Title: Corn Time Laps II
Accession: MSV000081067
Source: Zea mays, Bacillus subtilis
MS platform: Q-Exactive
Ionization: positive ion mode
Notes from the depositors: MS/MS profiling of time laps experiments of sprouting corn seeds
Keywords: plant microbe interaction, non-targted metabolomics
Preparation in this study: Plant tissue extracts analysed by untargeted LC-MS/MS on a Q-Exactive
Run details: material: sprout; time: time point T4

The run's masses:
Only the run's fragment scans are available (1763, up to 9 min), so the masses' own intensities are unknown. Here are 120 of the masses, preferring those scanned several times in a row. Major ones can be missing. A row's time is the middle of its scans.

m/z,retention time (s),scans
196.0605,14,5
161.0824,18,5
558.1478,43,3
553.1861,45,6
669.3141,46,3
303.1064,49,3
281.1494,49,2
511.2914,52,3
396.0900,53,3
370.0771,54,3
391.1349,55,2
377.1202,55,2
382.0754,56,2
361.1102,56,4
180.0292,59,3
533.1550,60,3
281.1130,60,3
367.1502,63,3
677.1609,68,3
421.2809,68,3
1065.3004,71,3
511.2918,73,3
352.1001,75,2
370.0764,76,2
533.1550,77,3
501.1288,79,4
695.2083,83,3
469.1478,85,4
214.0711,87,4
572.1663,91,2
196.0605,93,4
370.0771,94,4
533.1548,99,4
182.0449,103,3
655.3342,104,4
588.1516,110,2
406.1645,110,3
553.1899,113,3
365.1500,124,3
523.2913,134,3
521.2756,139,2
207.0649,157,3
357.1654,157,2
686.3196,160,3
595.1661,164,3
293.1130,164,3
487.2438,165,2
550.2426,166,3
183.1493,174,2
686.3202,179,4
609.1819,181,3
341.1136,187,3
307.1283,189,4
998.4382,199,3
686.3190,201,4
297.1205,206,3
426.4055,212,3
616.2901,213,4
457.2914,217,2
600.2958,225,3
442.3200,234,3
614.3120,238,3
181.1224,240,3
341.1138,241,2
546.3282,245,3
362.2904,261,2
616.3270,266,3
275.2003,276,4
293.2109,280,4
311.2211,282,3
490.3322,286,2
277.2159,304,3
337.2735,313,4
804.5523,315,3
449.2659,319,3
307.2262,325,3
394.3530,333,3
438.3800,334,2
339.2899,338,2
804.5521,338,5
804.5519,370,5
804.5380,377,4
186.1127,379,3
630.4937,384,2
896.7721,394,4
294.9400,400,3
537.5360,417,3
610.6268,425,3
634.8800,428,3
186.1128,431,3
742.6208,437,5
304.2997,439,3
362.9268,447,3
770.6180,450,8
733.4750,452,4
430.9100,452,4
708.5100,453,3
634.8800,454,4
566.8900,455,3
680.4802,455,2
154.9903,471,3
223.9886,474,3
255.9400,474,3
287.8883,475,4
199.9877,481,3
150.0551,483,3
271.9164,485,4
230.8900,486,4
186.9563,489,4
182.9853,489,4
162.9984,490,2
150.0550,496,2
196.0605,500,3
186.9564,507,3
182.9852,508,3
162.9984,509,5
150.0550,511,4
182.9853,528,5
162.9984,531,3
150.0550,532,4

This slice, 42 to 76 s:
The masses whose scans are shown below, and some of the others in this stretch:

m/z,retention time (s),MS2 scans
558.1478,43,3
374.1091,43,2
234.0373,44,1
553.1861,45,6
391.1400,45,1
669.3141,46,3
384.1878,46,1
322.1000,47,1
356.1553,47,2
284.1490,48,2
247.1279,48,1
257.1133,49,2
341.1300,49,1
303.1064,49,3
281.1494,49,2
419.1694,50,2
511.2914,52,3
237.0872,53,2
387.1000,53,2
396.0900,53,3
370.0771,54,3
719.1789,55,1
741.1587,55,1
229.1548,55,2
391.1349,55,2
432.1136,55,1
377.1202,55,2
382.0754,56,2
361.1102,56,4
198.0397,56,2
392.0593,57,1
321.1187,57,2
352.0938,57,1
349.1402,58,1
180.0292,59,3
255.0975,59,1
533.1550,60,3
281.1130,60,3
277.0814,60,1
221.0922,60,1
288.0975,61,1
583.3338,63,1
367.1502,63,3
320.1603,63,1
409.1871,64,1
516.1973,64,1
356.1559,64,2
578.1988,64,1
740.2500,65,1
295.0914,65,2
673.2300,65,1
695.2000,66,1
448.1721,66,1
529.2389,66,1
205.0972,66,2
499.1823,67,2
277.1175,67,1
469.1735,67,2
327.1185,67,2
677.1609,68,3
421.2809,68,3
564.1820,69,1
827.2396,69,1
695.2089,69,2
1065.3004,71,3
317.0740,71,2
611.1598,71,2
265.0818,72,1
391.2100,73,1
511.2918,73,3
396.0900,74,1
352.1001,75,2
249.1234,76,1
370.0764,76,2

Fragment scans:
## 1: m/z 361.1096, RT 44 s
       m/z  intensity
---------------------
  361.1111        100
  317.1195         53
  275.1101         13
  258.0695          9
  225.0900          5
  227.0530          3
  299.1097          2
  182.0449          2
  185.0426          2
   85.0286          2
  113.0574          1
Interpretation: Likely formula C13H22O10 ([M+Na]+, ion C13H22NaO10+).
Annotated peaks:
- 227.0530 C8H12NaO6+
- 275.1101 C10H20NaO7+
- 299.1097 C12H20NaO7+
- 317.1195 C12H22NaO8+
- 361.1111 precursor

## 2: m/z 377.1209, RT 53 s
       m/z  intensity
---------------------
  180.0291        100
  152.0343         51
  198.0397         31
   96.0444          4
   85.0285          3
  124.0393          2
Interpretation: Likely formula C14H17NO10 ([M+NH4]+, ion C14H21N2O10+).
Annotated peaks:
- 152.0343 C7H6NO3+
- 180.0291 C8H6NO4+
- 198.0397 C8H8NO5+
Chance of each structure for C14H17NO10 [M+NH4]+:
- TRIBOA-glucoside, O=C1C(OC2OC(CO)C(O)C(O)C2O)Oc2cc(O)ccc2N1O: 38%
- Triglochinin, N#CC(OC1OC(CO)C(O)C(O)C1O)=C(C=CC(=O)O)CC(=O)O: 3%
- something else: 59%

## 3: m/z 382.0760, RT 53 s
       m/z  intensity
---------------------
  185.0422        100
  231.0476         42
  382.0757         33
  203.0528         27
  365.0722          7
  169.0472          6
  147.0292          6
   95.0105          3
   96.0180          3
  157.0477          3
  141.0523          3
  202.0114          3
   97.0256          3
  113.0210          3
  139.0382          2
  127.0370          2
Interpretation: Elutes with scan 2, and the two masses fit one molecule, C14H17NO10, as [M+NH4]+ there and [M+Na]+ here. That would make the ion C14H17NNaO10+.
Annotated peaks:
- 147.0292 C5H7O5+
- 169.0472 C6H10NaO4+
- 185.0422 C6H10NaO5+
- 203.0528 C6H12NaO6+
- 231.0476 C7H12NaO7+
- 382.0757 precursor

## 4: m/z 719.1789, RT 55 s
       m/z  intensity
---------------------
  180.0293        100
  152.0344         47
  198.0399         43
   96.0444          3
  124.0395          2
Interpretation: Elutes with scan 2, and together they fit one molecule, C14H17NO10, as [M+NH4]+ there and [2M+H]+ here. The ion is then C28H35N2O20+.
Annotated peaks:
- 152.0344 C7H6NO3+
- 180.0293 C8H6NO4+
- 198.0399 C8H8NO5+

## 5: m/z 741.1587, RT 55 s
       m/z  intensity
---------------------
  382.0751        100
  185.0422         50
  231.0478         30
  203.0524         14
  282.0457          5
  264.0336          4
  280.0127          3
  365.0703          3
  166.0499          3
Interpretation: Likely formula C14H17NO10 ([2M+Na]+, ion C28H34N2NaO20+). This ion alone may not settle the call.
Annotated peaks:
- 185.0422 C6H10NaO5+
- 203.0524 C6H12NaO6+
- 231.0478 C7H12NaO7+
- 264.0336 C6H11NNaO9+
- 282.0457 C8H12NO10+

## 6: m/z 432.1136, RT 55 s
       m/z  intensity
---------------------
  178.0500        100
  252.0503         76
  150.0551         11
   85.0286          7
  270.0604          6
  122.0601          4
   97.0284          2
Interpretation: Ion formula C17H22NO12+; adduct and structure open.
Annotated peaks:
- 85.0286 C4H5O2+
- 122.0601 C7H8NO+
- 150.0551 C8H8NO2+
- 178.0500 C9H8NO3+
- 252.0503 C11H10NO6+
- 270.0604 C11H12NO7+

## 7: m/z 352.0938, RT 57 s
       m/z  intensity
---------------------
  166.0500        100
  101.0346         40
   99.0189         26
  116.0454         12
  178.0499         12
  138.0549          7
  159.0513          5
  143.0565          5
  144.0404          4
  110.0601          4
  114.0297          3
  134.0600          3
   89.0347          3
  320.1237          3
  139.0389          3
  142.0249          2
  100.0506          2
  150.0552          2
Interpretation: Small ions: 138.0549 C7H8NO2+, 101.0346 C3H5N2O2+, 99.0189 C3H3N2O2+. Formula: undetermined. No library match.

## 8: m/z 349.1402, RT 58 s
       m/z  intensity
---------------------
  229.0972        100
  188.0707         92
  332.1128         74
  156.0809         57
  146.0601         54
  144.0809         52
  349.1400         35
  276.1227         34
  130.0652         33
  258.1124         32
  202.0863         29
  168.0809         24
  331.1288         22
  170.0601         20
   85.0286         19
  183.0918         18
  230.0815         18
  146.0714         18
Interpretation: Likely formula C17H20N2O6 ([M+H]+, ion C17H21N2O6+).
Annotated peaks:
- 85.0286 C4H5O2+
- 130.0652 C9H8N+
- 144.0809 C10H10N+
- 146.0601 C9H8NO+
- 156.0809 C11H10N+
- 168.0809 C12H10N+
- 170.0601 C11H8NO+
- 183.0918 C12H11N2+
- 188.0707 C11H10NO2+
- 202.0863 C12H12NO2+
- 229.0972 C13H13N2O2+
- 230.0815 C13H12NO3+
- 258.1124 C15H16NO3+
- 276.1227 C15H18NO4+
- 331.1288 C17H19N2O5+
- 332.1128 C17H18NO6+
- 349.1400 precursor

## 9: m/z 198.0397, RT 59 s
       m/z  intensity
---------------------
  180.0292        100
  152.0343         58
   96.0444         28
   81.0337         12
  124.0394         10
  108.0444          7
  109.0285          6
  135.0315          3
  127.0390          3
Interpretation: Ion formula C8H8NO5+; adduct and structure open.
Annotated peaks:
- 81.0337 C5H5O+
- 96.0444 C5H6NO+
- 108.0444 C6H6NO+
- 109.0285 C6H5O2+
- 124.0394 C6H6NO2+
- 152.0343 C7H6NO3+
- 180.0292 C8H6NO4+

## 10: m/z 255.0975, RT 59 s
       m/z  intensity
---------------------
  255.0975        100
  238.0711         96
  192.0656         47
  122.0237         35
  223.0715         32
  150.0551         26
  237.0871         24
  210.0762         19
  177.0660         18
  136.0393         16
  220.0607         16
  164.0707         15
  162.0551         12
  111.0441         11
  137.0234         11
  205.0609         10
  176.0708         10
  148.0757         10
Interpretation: Ion formula C11H15N2O5+; adduct and structure open.
Annotated peaks:
- 111.0441 C6H7O2+
- 122.0237 C6H4NO2+
- 136.0393 C7H6NO2+
- 137.0234 C7H5O3+
- 148.0757 C9H10NO+
- 150.0551 C8H8NO2+
- 162.0551 C9H8NO2+
- 164.0707 C9H10NO2+
- 176.0708 C10H10NO2+
- 177.0660 C9H9N2O2+
- 192.0656 C10H10NO3+
- 205.0609 C10H9N2O3+
- 210.0762 C10H12NO4+
- 220.0607 C11H10NO4+
- 223.0715 C10H11N2O4+
- 237.0871 C11H13N2O4+
- 238.0711 C11H12NO5+
- 255.0975 precursor

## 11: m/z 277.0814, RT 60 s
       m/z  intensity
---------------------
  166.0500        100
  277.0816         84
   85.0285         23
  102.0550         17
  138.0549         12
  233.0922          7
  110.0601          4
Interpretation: Tentative composition C13H13N2O5+. This ion alone may not settle the call.
Annotated peaks:
- 85.0285 C4H5O2+
- 102.0550 C4H8NO2+
- 138.0549 C7H8NO2+
- 166.0500 C8H8NO3+
- 233.0922 C12H13N2O3+
- 277.0816 precursor

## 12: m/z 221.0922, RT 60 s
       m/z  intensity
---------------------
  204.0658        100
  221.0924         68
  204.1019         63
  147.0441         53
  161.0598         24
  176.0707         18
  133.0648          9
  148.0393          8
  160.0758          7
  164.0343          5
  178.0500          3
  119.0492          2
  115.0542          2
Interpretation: Likely formula C11H12N2O3 ([M+H]+, ion C11H13N2O3+).
Annotated peaks:
- 133.0648 C9H9O+
- 147.0441 C9H7O2+
- 148.0393 C8H6NO2+
- 160.0758 C10H10NO+
- 161.0598 C10H9O2+
- 164.0343 C8H6NO3+
- 176.0707 C10H10NO2+
- 204.0658 C11H10NO3+
- 221.0924 precursor
Chance of each structure for C11H12N2O3 [M+H]+:
- 5-hydroxy-l-tryptophan, NC(Cc1c[nH]c2ccc(O)cc12)C(=O)O: 11%
- something else: 89%

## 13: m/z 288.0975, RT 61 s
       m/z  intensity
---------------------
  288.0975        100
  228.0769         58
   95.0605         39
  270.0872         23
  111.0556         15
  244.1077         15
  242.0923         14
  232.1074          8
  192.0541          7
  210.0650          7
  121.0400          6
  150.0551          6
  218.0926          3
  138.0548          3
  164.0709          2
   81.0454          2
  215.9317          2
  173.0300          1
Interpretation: Ion formula C14H14N3O4+; adduct and structure open.
Annotated peaks:
- 95.0605 C5H7N2+
- 111.0556 C5H7N2O+
- 121.0400 C6H5N2O+
- 138.0548 C7H8NO2+
- 150.0551 C8H8NO2+
- 218.0926 C11H12N3O2+
- 228.0769 C12H10N3O2+
- 232.1074 C12H14N3O2+
- 242.0923 C13H12N3O2+
- 244.1077 C13H14N3O2+
- 270.0872 C14H12N3O3+
- 288.0975 precursor

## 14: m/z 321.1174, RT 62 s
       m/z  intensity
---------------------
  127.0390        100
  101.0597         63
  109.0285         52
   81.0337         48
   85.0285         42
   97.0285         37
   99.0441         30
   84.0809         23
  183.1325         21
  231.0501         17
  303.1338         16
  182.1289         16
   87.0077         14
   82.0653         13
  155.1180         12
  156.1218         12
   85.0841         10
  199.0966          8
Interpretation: Small ions: 155.1180 C8H15N2O+, 127.0390 C6H7O3+, 109.0285 C6H5O2+, 101.0597 C5H9O2+, 99.0441 C5H7O2+, 97.0285 C5H5O2+, 87.0077 C3H3O3+, 85.0285 C4H5O2+, 84.0809 C5H10N+, 82.0653 C5H8N+, 81.0337 C5H5O+. Commonly read as 84.0809 (lysine or pipecolate immonium), though other structures fit. Formula: undetermined. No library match.

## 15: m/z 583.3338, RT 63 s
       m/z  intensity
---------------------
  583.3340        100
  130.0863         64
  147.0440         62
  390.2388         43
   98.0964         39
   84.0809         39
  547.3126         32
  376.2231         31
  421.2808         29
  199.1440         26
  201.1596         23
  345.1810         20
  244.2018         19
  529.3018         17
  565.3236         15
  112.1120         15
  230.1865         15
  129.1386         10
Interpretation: Likely formula C28H46N4O9 ([M+H]+, ion C28H47N4O9+). Likely class: Cinnamic acids and derivatives.
Annotated peaks:
- 84.0809 C5H10N+
- 98.0964 C6H12N+
- 112.1120 C7H14N+
- 129.1386 C7H17N2+
- 130.0863 C6H12NO2+
- 147.0440 C9H7O2+
- 199.1440 C10H19N2O2+
- 201.1596 C10H21N2O2+
- 230.1865 C11H24N3O2+
- 244.2018 C12H26N3O2+
- 345.1810 C19H25N2O4+
- 376.2231 C20H30N3O4+
- 390.2388 C21H32N3O4+
- 421.2808 C22H37N4O4+
- 529.3018 C28H41N4O6+
- 547.3126 C28H43N4O7+
- 565.3236 C28H45N4O8+
- 583.3340 precursor

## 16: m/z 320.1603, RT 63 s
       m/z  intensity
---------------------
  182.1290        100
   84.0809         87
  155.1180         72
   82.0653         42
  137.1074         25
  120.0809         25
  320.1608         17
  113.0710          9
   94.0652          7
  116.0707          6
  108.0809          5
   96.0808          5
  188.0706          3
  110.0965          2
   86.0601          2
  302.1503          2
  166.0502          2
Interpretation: Ion C16H22N3O4+; neutral C16H21N3O4, RDBE 8; structure open.
Annotated peaks:
- 82.0653 C5H8N+
- 84.0809 C5H10N+
- 94.0652 C6H8N+
- 96.0808 C6H10N+
- 108.0809 C7H10N+
- 113.0710 C5H9N2O+
- 116.0707 C5H10NO2+
- 120.0809 C8H10N+
- 137.1074 C8H13N2+
- 155.1180 C8H15N2O+
- 182.1290 C9H16N3O+
- 320.1608 precursor

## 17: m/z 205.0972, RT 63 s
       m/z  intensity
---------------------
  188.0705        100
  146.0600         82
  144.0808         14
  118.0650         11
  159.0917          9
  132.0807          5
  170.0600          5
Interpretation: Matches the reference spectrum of Tryptophan. Formula C11H12N2O2, ion [M+H]+, structure NC(Cc1c[nH]c2ccccc12)C(=O)O. Alternative with the same formula: O=C(O)CNCc1c[nH]c2ccccc12.
Annotated peaks:
- 118.0650 C8H8N+
- 132.0807 C9H10N+
- 144.0808 C10H10N+
- 146.0600 C9H8NO+
- 159.0917 C10H11N2+
- 170.0600 C11H8NO+
- 188.0705 C11H10NO2+

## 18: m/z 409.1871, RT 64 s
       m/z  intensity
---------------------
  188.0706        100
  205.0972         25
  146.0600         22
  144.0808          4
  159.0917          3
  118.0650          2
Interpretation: Appears at about the same time as scan 17, and together they fit one molecule, C11H12N2O2, as [M+H]+ there and [2M+H]+ here. That would make the ion C22H25N4O4+.
Annotated peaks:
- 146.0600 C9H8NO+
- 188.0706 C11H10NO2+
- 205.0972 C11H13N2O2+

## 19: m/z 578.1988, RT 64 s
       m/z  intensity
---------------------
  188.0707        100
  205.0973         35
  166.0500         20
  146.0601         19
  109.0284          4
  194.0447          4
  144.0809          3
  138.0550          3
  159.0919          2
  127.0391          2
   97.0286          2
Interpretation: Formula candidates: C26H32N3O12+, score 0.20. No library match.

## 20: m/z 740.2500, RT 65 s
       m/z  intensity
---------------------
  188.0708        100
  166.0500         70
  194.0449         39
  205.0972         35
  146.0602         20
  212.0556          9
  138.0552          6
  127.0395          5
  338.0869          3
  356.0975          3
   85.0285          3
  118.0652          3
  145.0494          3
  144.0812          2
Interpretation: Small ions: 138.0552 C7H8NO2+, 127.0395 C6H7O3+. Formula candidates: C25H47N3O20P+, score 0.50. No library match.

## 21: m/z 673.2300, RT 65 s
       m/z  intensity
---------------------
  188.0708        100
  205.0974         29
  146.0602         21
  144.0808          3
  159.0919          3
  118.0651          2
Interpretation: Formula candidates: C25H41N2O19+, score 0.75. Under C25H41N2O19+: assigned ions: 205.0974 C11H13N2O2+, 188.0708 C11H10NO2+, 146.0602 C9H8NO+. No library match.

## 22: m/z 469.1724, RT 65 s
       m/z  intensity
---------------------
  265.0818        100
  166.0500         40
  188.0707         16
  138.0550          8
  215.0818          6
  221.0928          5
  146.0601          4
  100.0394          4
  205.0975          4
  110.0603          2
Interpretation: Small ions: 138.0550 C7H8NO2+. Formula candidates: C23H25N4O7+, score 0.15. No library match.

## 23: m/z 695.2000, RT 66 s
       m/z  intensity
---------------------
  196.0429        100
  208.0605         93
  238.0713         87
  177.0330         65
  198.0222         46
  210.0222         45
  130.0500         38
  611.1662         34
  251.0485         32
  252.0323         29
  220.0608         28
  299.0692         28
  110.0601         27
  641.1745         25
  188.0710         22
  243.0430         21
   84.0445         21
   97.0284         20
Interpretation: Small ions: 130.0500 C5H8NO3+, 110.0601 C6H8NO+, 97.0284 C5H5O2+, 84.0445 C4H6NO+. Commonly read as 84.0445 (glutamate or glutamine fragment), though other structures fit. Formula: undetermined. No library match.

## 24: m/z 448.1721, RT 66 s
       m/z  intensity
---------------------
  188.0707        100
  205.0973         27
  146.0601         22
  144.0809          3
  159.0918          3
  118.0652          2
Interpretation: Formula candidates: C21H26N3O8+, score 0.68; C22H30N3O3S2+, score 0.31. The first would be C21H25N3O8 as [M+H]+. Under C21H26N3O8+: fragment formulas: 205.0973 C11H13N2O2+, 188.0707 C11H10NO2+, 146.0601 C9H8NO+. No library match.

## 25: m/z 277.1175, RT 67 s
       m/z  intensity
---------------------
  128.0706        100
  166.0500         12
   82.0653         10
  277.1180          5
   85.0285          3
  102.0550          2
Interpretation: Tentative composition C14H17N2O4+.
Annotated peaks:
- 82.0653 C5H8N+
- 128.0706 C6H10NO2+
- 166.0500 C8H8NO3+
- 277.1180 precursor

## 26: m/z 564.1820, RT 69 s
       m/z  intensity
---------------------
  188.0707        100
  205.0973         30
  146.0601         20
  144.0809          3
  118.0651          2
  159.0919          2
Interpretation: Formula candidates: C25H30N3O12+, score 0.26. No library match.

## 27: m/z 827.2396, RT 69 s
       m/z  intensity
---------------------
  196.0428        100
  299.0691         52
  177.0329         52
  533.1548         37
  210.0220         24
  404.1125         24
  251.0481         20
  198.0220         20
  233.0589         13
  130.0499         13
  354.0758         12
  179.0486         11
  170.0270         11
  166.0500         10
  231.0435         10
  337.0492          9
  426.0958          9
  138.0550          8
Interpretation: Small ions: 138.0550 C7H8NO2+, 130.0499 C5H8NO3+. Formula: undetermined. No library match.

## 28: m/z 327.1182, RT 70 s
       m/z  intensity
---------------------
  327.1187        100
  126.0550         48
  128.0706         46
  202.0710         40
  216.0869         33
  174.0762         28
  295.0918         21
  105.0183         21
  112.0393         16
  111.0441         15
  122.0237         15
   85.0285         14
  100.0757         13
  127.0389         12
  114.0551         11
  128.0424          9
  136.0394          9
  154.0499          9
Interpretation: Losses from the precursor: CH4O to 295.0918. Formula candidates: C14H19N2O7+, score 0.78. The first would be C14H18N2O7 as [M+H]+. Under C14H19N2O7+: peaks explained: 295.0918 C13H15N2O6+, 216.0869 C9H14NO5+, 202.0710 C8H12NO5+, 174.0762 C7H12NO4+, 154.0499 C7H8NO3+, 136.0394 C7H6NO2+, 128.0706 C6H10NO2+, 127.0389 C6H7O3+, 126.0550 C6H8NO2+, 122.0237 C6H4NO2+, 114.0551 C5H8NO2+, 112.0393 C5H6NO2+, 111.0441 C6H7O2+, 105.0183 C3H5O4+, 100.0757 C5H10NO+, 85.0285 C4H5O2+. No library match.

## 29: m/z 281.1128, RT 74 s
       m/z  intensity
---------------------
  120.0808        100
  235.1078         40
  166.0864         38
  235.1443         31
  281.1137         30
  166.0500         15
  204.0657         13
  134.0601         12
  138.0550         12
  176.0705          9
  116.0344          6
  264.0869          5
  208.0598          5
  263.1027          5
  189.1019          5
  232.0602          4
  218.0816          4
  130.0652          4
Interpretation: [M+H]+ of C13H16N2O5; a weak lead is beta-aspartyl-phenylalanine, NC(CC(=O)NC(Cc1ccccc1)C(=O)O)C(=O)O or something close to it.
Annotated peaks:
- 116.0344 C4H6NO3+
- 120.0808 C8H10N+
- 130.0652 C9H8N+
- 134.0601 C8H8NO+
- 138.0550 C7H8NO2+
- 166.0500 C8H8NO3+
- 166.0864 C9H12NO2+
- 176.0705 C10H10NO2+
- 189.1019 C11H13N2O+
- 204.0657 C11H10NO3+
- 208.0598 C10H10NO4+
- 218.0816 C12H12NO3+
- 232.0602 C12H10NO4+
- 235.1078 C12H15N2O3+
- 263.1027 C13H15N2O4+
- 264.0869 C13H14NO5+
- 281.1137 precursor

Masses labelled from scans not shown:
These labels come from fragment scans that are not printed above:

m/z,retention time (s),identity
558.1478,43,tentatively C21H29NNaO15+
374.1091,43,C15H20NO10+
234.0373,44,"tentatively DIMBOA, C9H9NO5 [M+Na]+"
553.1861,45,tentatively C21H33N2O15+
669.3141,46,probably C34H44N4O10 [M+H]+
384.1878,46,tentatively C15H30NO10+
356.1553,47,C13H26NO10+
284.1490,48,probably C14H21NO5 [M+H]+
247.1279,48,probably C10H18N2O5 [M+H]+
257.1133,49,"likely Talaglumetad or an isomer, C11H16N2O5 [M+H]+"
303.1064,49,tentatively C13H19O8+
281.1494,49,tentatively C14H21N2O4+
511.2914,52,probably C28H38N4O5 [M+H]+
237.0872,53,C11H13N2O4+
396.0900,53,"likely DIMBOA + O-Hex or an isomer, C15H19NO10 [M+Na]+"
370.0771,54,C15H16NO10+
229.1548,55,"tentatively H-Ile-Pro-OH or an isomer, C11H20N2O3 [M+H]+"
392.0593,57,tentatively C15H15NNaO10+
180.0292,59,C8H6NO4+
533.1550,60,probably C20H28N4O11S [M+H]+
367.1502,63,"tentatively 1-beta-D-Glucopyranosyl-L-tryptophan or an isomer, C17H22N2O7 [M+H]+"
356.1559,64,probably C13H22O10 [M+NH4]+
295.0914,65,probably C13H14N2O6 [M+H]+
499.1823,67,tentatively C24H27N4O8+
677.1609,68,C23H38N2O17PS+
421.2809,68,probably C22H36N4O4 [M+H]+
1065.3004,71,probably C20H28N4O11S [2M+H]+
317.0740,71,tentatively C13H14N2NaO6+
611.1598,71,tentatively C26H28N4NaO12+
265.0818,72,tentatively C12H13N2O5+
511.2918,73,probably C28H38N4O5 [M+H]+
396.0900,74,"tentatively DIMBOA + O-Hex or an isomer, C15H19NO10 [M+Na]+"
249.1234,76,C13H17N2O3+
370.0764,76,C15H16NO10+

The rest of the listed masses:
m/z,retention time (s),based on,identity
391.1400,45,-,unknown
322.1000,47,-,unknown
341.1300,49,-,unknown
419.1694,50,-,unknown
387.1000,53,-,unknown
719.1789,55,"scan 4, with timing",probably [2M+H]+ of the molecule that gives 377.1202 (C14H17NO10)
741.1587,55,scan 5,probably C14H17NO10 [2M+Na]+
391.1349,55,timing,probably [M+NH4]+ of the molecule that gives 396.0900 (likely DIMBOA + O-Hex or an isomer)
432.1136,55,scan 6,C17H22NO12+
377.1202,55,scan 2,probably C14H17NO10 [M+NH4]+
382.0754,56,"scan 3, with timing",probably [M+Na]+ of the molecule that gives 377.1202 (C14H17NO10)
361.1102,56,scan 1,probably C13H22O10 [M+Na]+
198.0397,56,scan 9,C8H8NO5+
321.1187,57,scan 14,unknown
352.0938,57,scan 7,unknown
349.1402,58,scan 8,probably C17H20N2O6 [M+H]+
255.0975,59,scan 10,C11H15N2O5+
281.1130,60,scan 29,"tentatively beta-aspartyl-phenylalanine or an isomer, C13H16N2O5 [M+H]+"
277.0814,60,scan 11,tentatively C13H13N2O5+
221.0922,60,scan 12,probably C11H12N2O3 [M+H]+
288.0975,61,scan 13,C14H14N3O4+
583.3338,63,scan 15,probably C28H46N4O9 [M+H]+
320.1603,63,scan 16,C16H22N3O4+
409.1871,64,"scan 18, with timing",probably [2M+H]+ of the molecule that gives 205.0972 (putatively Tryptophan or an isomer)
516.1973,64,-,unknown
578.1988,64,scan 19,unknown
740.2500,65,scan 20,unknown
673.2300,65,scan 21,unknown
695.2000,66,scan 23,unknown
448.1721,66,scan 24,unknown
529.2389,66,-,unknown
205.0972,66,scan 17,"putatively Tryptophan or an isomer, C11H12N2O2 [M+H]+"
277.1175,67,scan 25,tentatively C14H17N2O4+
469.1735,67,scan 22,unknown
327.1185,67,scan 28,unknown
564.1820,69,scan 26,unknown
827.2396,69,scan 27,unknown
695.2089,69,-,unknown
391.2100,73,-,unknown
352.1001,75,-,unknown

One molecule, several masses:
- At 53 s, 2 masses probably come from one molecule, likely DIMBOA + O-Hex or an isomer (C15H19NO10): 396.0900 [M+Na]+ and 391.1349 [M+NH4]+.
- At 55 s, 3 masses probably come from one molecule, C14H17NO10: 377.1202 [M+NH4]+, 382.0754 [M+Na]+ and 719.1789 [2M+H]+.
- At 66 s, 2 masses probably come from one molecule, putatively Tryptophan or an isomer (C11H12N2O2): 205.0972 [M+H]+ and 409.1871 [2M+H]+.